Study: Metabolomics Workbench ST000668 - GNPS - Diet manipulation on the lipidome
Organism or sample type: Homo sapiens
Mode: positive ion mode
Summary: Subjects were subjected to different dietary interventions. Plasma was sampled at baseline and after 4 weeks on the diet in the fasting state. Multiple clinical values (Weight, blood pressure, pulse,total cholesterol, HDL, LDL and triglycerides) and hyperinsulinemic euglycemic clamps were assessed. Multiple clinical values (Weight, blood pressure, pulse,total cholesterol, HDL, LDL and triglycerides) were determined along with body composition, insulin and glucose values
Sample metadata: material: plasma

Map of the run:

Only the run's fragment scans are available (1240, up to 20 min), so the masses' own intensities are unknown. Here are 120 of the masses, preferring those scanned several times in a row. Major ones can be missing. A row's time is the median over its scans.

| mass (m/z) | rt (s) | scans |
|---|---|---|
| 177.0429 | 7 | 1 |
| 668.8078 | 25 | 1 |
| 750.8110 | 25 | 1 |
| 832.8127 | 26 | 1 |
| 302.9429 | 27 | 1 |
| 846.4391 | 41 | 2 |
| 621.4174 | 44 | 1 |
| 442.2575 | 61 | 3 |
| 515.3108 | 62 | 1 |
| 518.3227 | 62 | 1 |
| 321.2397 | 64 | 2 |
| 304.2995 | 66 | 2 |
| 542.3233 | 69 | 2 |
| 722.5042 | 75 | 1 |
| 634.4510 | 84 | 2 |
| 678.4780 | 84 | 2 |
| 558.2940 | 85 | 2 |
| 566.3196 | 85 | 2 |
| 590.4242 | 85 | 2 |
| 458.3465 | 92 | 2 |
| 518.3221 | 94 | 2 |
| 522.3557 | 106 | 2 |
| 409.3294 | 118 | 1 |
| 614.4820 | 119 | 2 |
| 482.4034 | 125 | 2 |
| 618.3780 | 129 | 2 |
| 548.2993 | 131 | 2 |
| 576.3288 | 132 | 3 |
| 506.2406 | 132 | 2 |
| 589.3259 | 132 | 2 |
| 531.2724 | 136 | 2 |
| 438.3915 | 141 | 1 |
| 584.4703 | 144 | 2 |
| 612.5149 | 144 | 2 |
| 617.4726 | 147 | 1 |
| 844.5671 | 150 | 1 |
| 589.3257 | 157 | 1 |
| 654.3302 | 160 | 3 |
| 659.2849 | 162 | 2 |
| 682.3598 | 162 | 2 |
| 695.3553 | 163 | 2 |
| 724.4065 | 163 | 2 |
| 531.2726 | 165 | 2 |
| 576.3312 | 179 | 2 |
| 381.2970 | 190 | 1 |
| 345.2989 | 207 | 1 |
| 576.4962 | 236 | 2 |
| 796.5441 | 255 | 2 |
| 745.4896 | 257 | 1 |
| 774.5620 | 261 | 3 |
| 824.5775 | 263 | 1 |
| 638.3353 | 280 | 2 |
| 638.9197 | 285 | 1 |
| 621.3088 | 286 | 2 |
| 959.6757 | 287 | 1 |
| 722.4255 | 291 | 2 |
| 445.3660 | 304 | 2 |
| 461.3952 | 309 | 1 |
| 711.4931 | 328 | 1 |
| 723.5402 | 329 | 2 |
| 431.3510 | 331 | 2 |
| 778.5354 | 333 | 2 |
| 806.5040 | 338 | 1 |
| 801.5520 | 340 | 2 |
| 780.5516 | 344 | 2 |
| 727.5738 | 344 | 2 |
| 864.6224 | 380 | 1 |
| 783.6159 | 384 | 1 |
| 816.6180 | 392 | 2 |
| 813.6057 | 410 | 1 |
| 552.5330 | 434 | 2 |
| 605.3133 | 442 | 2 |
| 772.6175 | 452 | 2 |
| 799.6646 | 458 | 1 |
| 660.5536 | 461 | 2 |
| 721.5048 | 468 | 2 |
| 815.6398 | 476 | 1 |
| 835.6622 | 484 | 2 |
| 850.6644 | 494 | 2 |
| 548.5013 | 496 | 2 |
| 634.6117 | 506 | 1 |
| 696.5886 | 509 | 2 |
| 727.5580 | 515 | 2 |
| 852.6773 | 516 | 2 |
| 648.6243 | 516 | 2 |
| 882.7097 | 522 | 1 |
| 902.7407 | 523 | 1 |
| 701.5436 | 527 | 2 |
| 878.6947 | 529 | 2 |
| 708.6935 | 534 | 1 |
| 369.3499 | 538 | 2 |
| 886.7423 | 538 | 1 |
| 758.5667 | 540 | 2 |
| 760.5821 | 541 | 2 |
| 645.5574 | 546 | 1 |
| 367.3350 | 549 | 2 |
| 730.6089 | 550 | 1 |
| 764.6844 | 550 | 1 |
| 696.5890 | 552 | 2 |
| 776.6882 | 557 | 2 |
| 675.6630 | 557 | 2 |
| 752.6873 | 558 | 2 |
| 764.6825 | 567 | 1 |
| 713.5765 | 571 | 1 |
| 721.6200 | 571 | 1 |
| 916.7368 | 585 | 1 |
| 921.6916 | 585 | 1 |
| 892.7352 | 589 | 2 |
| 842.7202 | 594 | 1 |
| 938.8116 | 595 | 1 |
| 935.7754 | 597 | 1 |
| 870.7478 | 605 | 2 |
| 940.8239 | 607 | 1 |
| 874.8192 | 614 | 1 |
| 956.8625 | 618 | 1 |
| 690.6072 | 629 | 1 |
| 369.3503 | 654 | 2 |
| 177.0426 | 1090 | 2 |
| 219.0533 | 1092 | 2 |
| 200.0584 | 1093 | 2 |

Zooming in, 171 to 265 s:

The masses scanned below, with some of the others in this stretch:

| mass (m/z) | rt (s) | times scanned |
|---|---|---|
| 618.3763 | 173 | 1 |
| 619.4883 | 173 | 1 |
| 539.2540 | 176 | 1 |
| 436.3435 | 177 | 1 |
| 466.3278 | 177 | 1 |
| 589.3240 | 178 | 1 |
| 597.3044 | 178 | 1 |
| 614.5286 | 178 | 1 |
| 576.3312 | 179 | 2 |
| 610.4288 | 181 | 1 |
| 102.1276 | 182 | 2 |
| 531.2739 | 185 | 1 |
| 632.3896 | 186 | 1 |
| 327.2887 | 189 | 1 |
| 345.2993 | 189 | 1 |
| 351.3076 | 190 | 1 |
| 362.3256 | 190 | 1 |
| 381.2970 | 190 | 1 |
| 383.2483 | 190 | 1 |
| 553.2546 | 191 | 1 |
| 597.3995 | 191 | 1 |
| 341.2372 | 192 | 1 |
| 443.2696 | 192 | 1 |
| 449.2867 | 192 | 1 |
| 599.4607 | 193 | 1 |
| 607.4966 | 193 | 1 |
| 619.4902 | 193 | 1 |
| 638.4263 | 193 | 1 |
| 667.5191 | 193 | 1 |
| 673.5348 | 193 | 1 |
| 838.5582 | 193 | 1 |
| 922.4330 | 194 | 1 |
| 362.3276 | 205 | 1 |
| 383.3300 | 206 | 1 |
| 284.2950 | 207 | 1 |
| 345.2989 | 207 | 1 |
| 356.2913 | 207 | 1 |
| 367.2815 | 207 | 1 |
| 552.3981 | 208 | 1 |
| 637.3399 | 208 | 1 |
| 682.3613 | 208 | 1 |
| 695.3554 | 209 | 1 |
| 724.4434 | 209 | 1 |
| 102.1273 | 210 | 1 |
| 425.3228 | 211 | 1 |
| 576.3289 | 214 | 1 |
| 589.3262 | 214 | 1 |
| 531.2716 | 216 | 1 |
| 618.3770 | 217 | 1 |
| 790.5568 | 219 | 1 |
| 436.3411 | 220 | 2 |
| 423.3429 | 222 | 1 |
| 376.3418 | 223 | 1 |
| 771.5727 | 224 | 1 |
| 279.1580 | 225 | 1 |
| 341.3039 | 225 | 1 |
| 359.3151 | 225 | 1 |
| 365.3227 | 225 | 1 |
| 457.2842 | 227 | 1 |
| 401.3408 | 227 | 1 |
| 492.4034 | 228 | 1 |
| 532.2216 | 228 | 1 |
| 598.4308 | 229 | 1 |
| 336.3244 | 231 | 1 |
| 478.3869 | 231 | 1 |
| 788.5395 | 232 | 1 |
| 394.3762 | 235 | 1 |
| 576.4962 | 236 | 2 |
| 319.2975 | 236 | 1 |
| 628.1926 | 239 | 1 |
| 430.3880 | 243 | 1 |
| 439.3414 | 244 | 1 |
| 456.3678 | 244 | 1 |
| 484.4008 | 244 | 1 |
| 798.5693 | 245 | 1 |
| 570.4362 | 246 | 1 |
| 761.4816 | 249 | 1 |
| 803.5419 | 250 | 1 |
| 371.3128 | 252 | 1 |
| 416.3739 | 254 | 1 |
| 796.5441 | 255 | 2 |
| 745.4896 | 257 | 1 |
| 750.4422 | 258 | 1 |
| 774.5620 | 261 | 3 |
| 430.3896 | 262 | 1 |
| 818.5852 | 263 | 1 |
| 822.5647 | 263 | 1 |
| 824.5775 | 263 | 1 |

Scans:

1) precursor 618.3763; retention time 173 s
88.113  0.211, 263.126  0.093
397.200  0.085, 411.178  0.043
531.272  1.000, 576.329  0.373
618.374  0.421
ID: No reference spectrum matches. Formula candidates: C38H52NO6+ 0.24. Losses from the precursor: C3H6 to 576.329. Low-mass fragments fit 88.113 C5H14N+.

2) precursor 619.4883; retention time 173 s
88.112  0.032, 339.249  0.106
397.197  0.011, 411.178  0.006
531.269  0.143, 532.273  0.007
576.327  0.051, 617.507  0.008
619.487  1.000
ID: Best ion formula, uncertain: C36H68NaO6+. This ion alone may not settle the call.

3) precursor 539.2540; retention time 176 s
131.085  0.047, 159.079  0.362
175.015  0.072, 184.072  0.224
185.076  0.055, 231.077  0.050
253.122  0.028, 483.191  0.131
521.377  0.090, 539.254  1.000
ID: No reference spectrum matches. Formula: undetermined. Losses from the precursor: C4H8 to 483.191. Low-mass fragments fit 131.085 C10H11+.

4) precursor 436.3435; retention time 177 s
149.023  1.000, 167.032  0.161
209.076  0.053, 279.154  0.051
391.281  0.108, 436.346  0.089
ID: Likely formula C26H42O4 ([M+NH4]+, ion C26H46NO4+). This scan alone may not settle the call. Confidence 0.81.
Fragment ions:
- 149.023 = C8H5O3+
- 167.032 = C8H7O4+
- 391.281 = C24H39O4+ loss of C2H7N
- 436.346 = C26H46NO4+ precursor

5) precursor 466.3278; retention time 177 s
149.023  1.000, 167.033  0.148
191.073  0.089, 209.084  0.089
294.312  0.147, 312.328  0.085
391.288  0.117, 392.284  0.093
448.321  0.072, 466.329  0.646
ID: Best ion formula, uncertain: C23H49NO6P+. This scan alone may not settle the call. Confidence 0.83.
Fragment ions:
- 149.023 = C8H5O3+
- 466.329 = C23H49NO6P+ precursor

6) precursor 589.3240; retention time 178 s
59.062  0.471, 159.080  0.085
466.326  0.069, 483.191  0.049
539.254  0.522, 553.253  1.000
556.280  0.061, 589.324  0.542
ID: Best ion formula, uncertain: C35H45N2O6+. This ion alone may not settle the call. Much of the strong signal is not assigned to this ion.

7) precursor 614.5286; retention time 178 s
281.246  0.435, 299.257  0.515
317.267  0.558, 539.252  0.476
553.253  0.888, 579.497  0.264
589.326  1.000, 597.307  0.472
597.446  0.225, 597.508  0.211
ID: Best ion formula, uncertain: C36H72NO6+. This scan alone may not settle the call. Much of the strong signal is not assigned to this ion.

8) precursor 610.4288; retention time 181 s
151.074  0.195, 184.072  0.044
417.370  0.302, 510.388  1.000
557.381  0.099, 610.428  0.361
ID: Likely formula C34H56O8 ([M+NH4]+, ion C34H60NO8+). Confidence 0.83.
Possible structures for C34H56O8 [M+NH4]+ (probability):
- Cc1c(OC2OC(C(=O)O)C(O)C(O)C2O)cc2c(c1C)OC(C)(CCCC(C)CCCC(C)CCCC(C)C)CC2 (in silico) (12%)
- something else (88%)
Fragment ions:
- 151.074 = C9H11O2+
- 417.370 = C28H49O2+
- 510.388 = C30H54O6+•
- 557.381 = C34H53O6+ loss of 2 H2O + NH3
- 610.428 = C34H60NO8+ precursor

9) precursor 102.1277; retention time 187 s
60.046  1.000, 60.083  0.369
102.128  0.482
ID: Best ion formula, uncertain: C6H16N+. Much of the strong signal is not assigned to this ion.

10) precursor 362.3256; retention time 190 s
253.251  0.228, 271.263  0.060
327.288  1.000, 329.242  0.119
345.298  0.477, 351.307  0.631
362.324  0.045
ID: Probably MG 17:0, C20H40O4, as [M+NH4]+. Confidence 0.80.
Fragment ions:
- 253.251 = C17H33O+
- 271.263 = C17H35O2+ loss of C3H9NO2
- 327.288 = C20H39O3+ loss of H2O + NH3
- 345.298 = C20H41O4+ loss of NH3
- 362.324 = C20H44NO4+ precursor

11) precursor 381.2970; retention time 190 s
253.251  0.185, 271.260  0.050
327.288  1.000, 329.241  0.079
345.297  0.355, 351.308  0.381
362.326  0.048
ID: A weak lead: MG 18:0, C21H42O4, [M+Na]+. Confidence 0.54.
Fragment ions:
- 253.251 = C17H33O+
- 327.288 = C20H39O3+ loss of CH3NaO
- 345.297 = C20H41O4+ loss of CHNa

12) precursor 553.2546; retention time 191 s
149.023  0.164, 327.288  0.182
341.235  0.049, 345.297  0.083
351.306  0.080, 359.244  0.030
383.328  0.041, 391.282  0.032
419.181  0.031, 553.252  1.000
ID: Best ion formula, uncertain: C33H38NaO6+. This ion alone may not settle the call.

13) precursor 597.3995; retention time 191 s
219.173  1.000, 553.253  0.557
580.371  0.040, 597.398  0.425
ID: Tentatively Cn1c(=O)n(Cc2cc(C(C)(C)C)c(O)c(C(C)(C)C)c2)c(=O)n(Cc2cc(C(C)(C)C)c(O)c(C(C)(C)C)c2)c1=O (C34H49N3O5, [M+NH4]+). Confidence 0.60.
Possible structures for C34H49N3O5 [M+NH4]+ (probability):
- Cn1c(=O)n(Cc2cc(C(C)(C)C)c(O)c(C(C)(C)C)c2)c(=O)n(Cc2cc(C(C)(C)C)c(O)c(C(C)(C)C)c2)c1=O (60%)
- something else (40%)
Fragment ions:
- 219.173 = C15H23O+
- 580.371 = C34H50N3O5+ loss of NH3
- 597.398 = C34H53N4O5+ precursor

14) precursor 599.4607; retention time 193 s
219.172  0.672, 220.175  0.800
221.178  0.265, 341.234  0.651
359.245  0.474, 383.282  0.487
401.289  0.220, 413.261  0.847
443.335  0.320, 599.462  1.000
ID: Best ion formula, uncertain: C36H64NaO5+. This ion alone may not settle the call. Much of the strong signal is not assigned to this ion.

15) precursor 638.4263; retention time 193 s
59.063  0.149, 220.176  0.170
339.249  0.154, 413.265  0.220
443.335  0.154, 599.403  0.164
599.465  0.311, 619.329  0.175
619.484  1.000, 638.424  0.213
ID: Best ion formula, uncertain: C36H56N5O5+. This ion alone may not settle the call. Much of the strong signal is not assigned to this ion.

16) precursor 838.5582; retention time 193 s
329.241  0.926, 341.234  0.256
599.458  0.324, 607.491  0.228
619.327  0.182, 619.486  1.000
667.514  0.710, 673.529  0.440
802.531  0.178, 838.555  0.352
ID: A weak lead: PC 38:6;O2, C46H80NO10P, [M+H]+. This scan alone may not settle the call. Confidence 0.57.
Fragment ions:
- 607.491 = C37H67O6+
- 619.486 = C38H68O4P+
- 673.529 = C42H74O4P+
- 802.531 = C46H77NO8P+ loss of 2 H2O
- 838.555 = C46H81NO10P+ precursor

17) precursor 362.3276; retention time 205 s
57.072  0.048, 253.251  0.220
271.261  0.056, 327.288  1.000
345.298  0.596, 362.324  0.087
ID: Probably MG 17:0, C20H40O4, as [M+NH4]+. Confidence 0.83.
Fragment ions:
- 253.251 = C17H33O+
- 271.261 = C17H35O2+ loss of C3H9NO2
- 327.288 = C20H39O3+ loss of H2O + NH3
- 345.298 = C20H41O4+ loss of NH3
- 362.324 = C20H44NO4+ precursor

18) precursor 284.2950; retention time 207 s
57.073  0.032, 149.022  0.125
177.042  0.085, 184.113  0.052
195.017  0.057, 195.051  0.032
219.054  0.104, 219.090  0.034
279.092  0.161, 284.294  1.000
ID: Likely formula C18H37NO ([M+H]+, ion C18H38NO+).

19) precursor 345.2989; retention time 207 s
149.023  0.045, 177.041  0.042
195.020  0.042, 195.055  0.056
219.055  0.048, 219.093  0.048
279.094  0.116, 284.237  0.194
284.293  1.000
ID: Elutes with scan 17, and together they fit one molecule, C20H40O4, as [M+NH4]+ there and [M+H]+ here. The ion is then C20H41O4+.

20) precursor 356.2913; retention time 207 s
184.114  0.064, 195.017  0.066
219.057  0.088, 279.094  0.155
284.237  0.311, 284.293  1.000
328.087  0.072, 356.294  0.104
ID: The ion is C22H39NNaO+. This ion alone may not settle the call. Confidence 0.95.
Fragment ions:
- 284.293 = C18H38NO+ loss of C4HNa
- 356.294 = C22H39NNaO+ precursor

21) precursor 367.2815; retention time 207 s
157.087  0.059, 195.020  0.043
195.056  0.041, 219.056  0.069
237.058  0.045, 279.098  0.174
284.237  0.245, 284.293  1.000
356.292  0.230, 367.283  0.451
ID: Appears at about the same time as scan 17, and the two masses fit one molecule, C20H40O4, as [M+NH4]+ there and [M+Na]+ here. So this ion is probably C20H40NaO4+.

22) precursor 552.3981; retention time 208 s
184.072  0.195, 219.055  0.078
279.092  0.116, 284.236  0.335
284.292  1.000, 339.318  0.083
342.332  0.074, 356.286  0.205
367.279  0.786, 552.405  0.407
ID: Likely formula C28H58NO7P ([M+H]+, ion C28H59NO7P+). This scan alone may not settle the call. Confidence 0.74.
Fragment ions:
- 184.072 = C5H15NO4P+
- 284.236 = C20H30N+
- 284.292 = C18H38NO+
- 552.405 = C28H59NO7P+ precursor

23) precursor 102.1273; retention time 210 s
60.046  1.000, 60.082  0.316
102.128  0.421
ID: Best ion formula, uncertain: C6H16N+. Much of the strong signal is not assigned to this ion.

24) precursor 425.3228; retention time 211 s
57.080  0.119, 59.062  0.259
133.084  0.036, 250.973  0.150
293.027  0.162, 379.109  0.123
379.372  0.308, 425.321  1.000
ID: Best ion formula, uncertain: C23H46NaO5+. This ion alone may not settle the call.

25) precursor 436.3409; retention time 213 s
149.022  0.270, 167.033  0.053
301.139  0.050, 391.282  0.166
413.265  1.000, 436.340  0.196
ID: The ion is C26H46NO4+. This scan alone may not settle the call. Much of the strong signal is not assigned to this ion.

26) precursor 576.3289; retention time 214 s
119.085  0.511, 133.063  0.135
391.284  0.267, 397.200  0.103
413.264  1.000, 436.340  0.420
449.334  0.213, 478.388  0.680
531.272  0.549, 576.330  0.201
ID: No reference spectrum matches. Formula candidates: C29H55NO4PS2+ 0.09. Losses from the precursor: C2H7N to 531.272. Low-mass fragments fit 119.085 C9H11+.

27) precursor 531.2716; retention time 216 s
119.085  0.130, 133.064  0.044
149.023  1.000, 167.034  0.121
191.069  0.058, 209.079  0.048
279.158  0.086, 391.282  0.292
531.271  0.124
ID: Tentatively Glycerol phenylbutyrate, O=C(CCCc1ccccc1)OCC(COC(=O)CCCc1ccccc1)OC(=O)CCCc1ccccc1 (C33H38O6, [M+H]+). Confidence 0.52.
Fragment ions:
- 119.085 = C9H11+
- 133.064 = C9H9O+
- 149.023 = C8H5O3+
- 167.034 = C8H7O4+
- 191.069 = C11H11O3+
- 209.079 = C11H13O4+
- 279.158 = C16H23O4+
- 531.271 = C33H39O6+ precursor

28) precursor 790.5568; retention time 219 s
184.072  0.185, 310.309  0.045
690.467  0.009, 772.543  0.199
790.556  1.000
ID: Best ion formula, uncertain: C42H81NO10P+. Confidence 0.90.
Fragment ions:
- 184.072 = C5H15NO4P+
- 310.309 = C20H40NO+
- 690.467 = C36H69NO9P+
- 772.543 = C42H79NO9P+ loss of H2O
- 790.556 = C42H81NO10P+ precursor

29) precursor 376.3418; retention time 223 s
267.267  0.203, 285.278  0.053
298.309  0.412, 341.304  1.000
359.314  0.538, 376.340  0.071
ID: The ion is C21H46NO4+. Confidence 1.00.
Fragment ions:
- 267.267 = C18H35O+
- 285.278 = C18H37O2+ loss of C3H9NO2
- 298.309 = C19H40NO+ loss of C2H6O3
- 341.304 = C21H41O3+ loss of H2O + NH3
- 359.314 = C21H43O4+ loss of NH3
- 376.340 = C21H46NO4+ precursor

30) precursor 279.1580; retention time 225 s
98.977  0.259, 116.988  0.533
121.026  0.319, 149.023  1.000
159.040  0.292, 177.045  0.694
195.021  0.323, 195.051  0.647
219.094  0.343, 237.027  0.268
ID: Likely formula C16H22O4 ([M+H]+, ion C16H23O4+). Much of the strong signal is not assigned to this ion.

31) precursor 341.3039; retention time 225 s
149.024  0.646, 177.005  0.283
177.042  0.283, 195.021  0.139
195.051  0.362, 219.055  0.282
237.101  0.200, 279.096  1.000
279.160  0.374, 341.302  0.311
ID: Best ion formula, uncertain: C21H41O3+. This ion alone may not settle the call. Much of the strong signal is not assigned to this ion.

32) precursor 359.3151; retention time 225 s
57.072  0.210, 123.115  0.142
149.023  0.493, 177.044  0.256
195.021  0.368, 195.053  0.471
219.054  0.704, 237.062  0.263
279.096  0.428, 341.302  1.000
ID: A weak lead: MG 18:0, C21H42O4, [M+H]+. Much of the strong signal is not assigned to this ion.

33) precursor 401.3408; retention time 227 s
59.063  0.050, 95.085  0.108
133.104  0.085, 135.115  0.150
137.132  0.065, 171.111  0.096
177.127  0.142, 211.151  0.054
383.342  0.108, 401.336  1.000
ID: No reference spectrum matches. Formula: undetermined. Low-mass fragments fit 137.132 C10H17+, 95.085 C7H11+.

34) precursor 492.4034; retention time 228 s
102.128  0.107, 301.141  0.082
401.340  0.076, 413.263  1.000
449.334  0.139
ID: Best ion formula, uncertain: C30H54NO4+. This scan alone may not settle the call. Much of the strong signal is not assigned to this ion.

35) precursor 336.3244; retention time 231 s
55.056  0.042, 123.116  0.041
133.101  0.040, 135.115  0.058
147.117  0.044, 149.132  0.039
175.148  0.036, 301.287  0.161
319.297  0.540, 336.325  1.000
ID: The ion is C22H42NO+. Confidence 0.93.
Fragment ions:
- 123.116 = C9H15+
- 133.101 = C10H13+
- 135.115 = C10H15+
- 147.117 = C11H15+
- 149.132 = C11H17+
- 175.148 = C13H19+
- 301.287 = C22H37+ loss of H2O + NH3
- 319.297 = C22H39O+ loss of NH3
- 336.325 = C22H42NO+ precursor

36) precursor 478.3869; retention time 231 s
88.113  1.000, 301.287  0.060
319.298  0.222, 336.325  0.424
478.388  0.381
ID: Best ion formula, uncertain: C29H52NO4+. Confidence 0.84.
Fragment ions:
- 88.113 = C5H14N+
- 301.287 = C22H37+
- 319.298 = C22H39O+
- 336.325 = C22H42NO+
- 478.388 = C29H52NO4+ precursor

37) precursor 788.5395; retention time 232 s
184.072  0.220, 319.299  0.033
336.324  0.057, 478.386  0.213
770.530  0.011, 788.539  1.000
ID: Likely formula C42H78NO10P ([M+H]+, ion C42H79NO10P+). Confidence 0.70.
Fragment ions:
- 184.072 = C5H15NO4P+
- 319.299 = C22H39O+
- 336.324 = C22H42NO+
- 478.386 = C29H52NO4+
- 770.530 = C42H77NO9P+ loss of H2O
- 788.539 = C42H79NO10P+ precursor

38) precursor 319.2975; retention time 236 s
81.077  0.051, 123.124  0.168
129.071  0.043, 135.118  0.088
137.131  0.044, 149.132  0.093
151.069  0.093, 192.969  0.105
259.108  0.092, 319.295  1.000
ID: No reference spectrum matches. Formula: undetermined. Low-mass fragments fit 149.132 C11H17+.

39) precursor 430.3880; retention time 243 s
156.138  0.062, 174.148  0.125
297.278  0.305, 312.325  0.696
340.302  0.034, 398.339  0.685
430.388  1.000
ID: The ion is C25H52NO4+. Confidence 0.98.
Fragment ions:
- 156.138 = C9H18NO+
- 174.148 = C9H20NO2+
- 297.278 = C19H37O2+
- 312.325 = C20H42NO+
- 430.388 = C25H52NO4+ precursor

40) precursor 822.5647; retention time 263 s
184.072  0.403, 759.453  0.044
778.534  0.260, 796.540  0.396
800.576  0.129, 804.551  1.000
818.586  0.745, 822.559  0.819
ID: A weak lead: PC 38:6;O, C46H80NO9P, [M+H]+. Confidence 0.57.
Fragment ions:
- 184.072 = C5H15NO4P+
- 778.534 = C44H77NO8P+ loss of C2H4O
- 804.551 = C46H79NO8P+ loss of H2O
- 822.559 = C46H81NO9P+ precursor

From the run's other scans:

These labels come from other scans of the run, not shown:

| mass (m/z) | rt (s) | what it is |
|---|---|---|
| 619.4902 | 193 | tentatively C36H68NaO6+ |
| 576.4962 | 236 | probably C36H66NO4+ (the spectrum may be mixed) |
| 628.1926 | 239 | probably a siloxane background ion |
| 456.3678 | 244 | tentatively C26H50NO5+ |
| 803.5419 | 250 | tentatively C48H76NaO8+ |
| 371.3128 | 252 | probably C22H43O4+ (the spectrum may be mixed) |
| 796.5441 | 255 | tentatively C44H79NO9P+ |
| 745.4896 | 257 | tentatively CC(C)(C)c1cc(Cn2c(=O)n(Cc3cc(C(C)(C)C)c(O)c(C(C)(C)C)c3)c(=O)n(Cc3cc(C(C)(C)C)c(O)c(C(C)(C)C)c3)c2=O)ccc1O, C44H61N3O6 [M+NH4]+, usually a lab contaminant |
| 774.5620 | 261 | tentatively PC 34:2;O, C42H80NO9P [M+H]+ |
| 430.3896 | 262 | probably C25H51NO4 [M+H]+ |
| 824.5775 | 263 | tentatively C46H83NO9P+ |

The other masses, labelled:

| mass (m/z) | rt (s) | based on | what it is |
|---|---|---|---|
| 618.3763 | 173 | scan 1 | unknown |
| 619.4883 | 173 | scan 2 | tentatively C36H68NaO6+ |
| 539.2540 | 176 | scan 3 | unknown |
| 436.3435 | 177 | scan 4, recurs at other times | probably C26H42O4 [M+NH4]+ (perhaps background, or a peak's tail) |
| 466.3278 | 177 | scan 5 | tentatively C23H49NO6P+ |
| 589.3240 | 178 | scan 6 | tentatively C35H45N2O6+ (the spectrum may be mixed) |
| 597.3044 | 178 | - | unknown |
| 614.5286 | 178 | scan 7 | tentatively C36H72NO6+ (the spectrum may be mixed) |
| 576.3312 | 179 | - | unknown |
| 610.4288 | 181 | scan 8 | probably C34H56O8 [M+NH4]+ |
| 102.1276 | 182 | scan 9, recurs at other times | tentatively C6H16N+ (the spectrum may be mixed) (perhaps background, or a peak's tail) |
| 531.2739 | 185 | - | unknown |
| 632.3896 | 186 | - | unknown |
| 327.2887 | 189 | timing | probably [M+H-H2O]+ of the molecule that gives 362.3256 (likely MG 17:0) |
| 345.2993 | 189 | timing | probably [M+H]+ of the molecule that gives 362.3256 (likely MG 17:0) |
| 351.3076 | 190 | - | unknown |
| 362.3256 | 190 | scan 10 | likely MG 17:0, C20H40O4 [M+NH4]+ |
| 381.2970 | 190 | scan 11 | tentatively MG 18:0, C21H42O4 [M+Na]+ |
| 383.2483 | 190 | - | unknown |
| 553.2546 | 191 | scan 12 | tentatively C33H38NaO6+ |
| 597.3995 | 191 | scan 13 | tentatively Cn1c(=O)n(Cc2cc(C(C)(C)C)c(O)c(C(C)(C)C)c2)c(=O)n(Cc2cc(C(C)(C)C)c(O)c(C(C)(C)C)c2)c1=O, C34H49N3O5 [M+NH4]+, usually a lab contaminant |
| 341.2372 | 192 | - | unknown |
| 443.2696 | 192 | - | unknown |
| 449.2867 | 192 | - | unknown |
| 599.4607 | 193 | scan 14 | tentatively C36H64NaO5+ (the spectrum may be mixed) |
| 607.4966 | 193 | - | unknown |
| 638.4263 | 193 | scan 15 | tentatively C36H56N5O5+ (the spectrum may be mixed) |
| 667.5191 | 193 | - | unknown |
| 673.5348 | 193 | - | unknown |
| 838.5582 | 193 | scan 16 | tentatively PC 38:6;O2, C46H80NO10P [M+H]+ |
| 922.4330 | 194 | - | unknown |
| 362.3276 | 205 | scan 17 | likely MG 17:0, C20H40O4 [M+NH4]+ |
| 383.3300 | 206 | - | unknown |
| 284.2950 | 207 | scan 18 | probably C18H37NO [M+H]+ |
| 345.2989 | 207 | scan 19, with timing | probably [M+H]+ of the molecule that gives 362.3276 (likely MG 17:0) |
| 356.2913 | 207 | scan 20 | probably C22H39NNaO+ |
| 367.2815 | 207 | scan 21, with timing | probably [M+Na]+ of the molecule that gives 362.3276 (likely MG 17:0) |
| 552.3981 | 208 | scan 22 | probably C28H58NO7P [M+H]+ |
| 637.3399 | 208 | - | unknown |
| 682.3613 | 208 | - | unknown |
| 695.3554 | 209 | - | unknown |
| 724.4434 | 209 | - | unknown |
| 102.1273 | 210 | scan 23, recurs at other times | tentatively C6H16N+ (the spectrum may be mixed) (perhaps background, or a peak's tail) |
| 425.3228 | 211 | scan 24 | tentatively C23H46NaO5+ |
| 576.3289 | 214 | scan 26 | unknown |
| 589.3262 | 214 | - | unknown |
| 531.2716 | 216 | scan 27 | tentatively Glycerol phenylbutyrate, C33H38O6 [M+H]+ |
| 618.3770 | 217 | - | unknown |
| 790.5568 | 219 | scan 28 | tentatively C42H81NO10P+ |
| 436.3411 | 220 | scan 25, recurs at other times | probably C26H46NO4+ (the spectrum may be mixed) (perhaps background, or a peak's tail) |
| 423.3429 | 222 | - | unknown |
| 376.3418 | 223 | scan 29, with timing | probably [M+NH4]+ of the molecule that gives 359.3151 (tentatively MG 18:0) |
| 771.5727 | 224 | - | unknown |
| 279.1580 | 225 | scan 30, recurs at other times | probably C16H22O4 [M+H]+ (the spectrum may be mixed) (perhaps background, or a peak's tail) |
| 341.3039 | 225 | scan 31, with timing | probably [M+H-H2O]+ of the molecule that gives 359.3151 (tentatively MG 18:0) |
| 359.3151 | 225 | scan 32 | tentatively MG 18:0, C21H42O4 [M+H]+ (the spectrum may be mixed) |
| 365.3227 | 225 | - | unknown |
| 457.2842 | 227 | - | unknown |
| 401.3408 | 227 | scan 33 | unknown |
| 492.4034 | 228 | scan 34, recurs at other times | tentatively C30H54NO4+ (the spectrum may be mixed) (perhaps background, or a peak's tail) |
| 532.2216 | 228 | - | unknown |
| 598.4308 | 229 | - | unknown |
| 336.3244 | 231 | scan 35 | C22H42NO+ |
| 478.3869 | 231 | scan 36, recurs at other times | tentatively C29H52NO4+ (perhaps background, or a peak's tail) |
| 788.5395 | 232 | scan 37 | probably C42H78NO10P [M+H]+ |
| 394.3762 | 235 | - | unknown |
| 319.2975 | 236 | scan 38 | unknown |
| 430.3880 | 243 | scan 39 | C25H52NO4+ |
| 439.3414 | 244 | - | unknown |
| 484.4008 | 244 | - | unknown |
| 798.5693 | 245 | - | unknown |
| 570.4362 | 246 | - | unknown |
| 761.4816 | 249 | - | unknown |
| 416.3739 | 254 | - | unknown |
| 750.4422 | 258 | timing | probably [M+Na]+ of the molecule that gives 745.4896 (C44H61N3O6), usually a lab contaminant |
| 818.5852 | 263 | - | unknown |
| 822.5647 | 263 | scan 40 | tentatively PC 38:6;O, C46H80NO9P [M+H]+ |

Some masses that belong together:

- At 190 s, 3 masses probably come from one molecule, likely MG 17:0 (C20H40O4): 362.3256 [M+NH4]+, 345.2993 [M+H]+ and 327.2887 [M+H-H2O]+.
- At 205 s, 3 masses probably come from one molecule, likely MG 17:0 (C20H40O4): 362.3276 [M+NH4]+, 345.2989 [M+H]+ and 367.2815 [M+Na]+.
- At 225 s, 3 masses probably come from one molecule, tentatively MG 18:0 (C21H42O4): 359.3151 [M+H]+, 376.3418 [M+NH4]+ and 341.3039 [M+H-H2O]+.
- At 257 s, 2 masses probably come from one molecule, tentatively CC(C)(C)c1cc(Cn2c(=O)n(Cc3cc(C(C)(C)C)c(O)c(C(C)(C)C)c3)c(=O)n(Cc3cc(C(C)(C)C)c(O)c(C(C)(C)C)c3)c2=O)ccc1O (C44H61N3O6), usually a lab contaminant: 745.4896 [M+NH4]+ and 750.4422 [M+Na]+.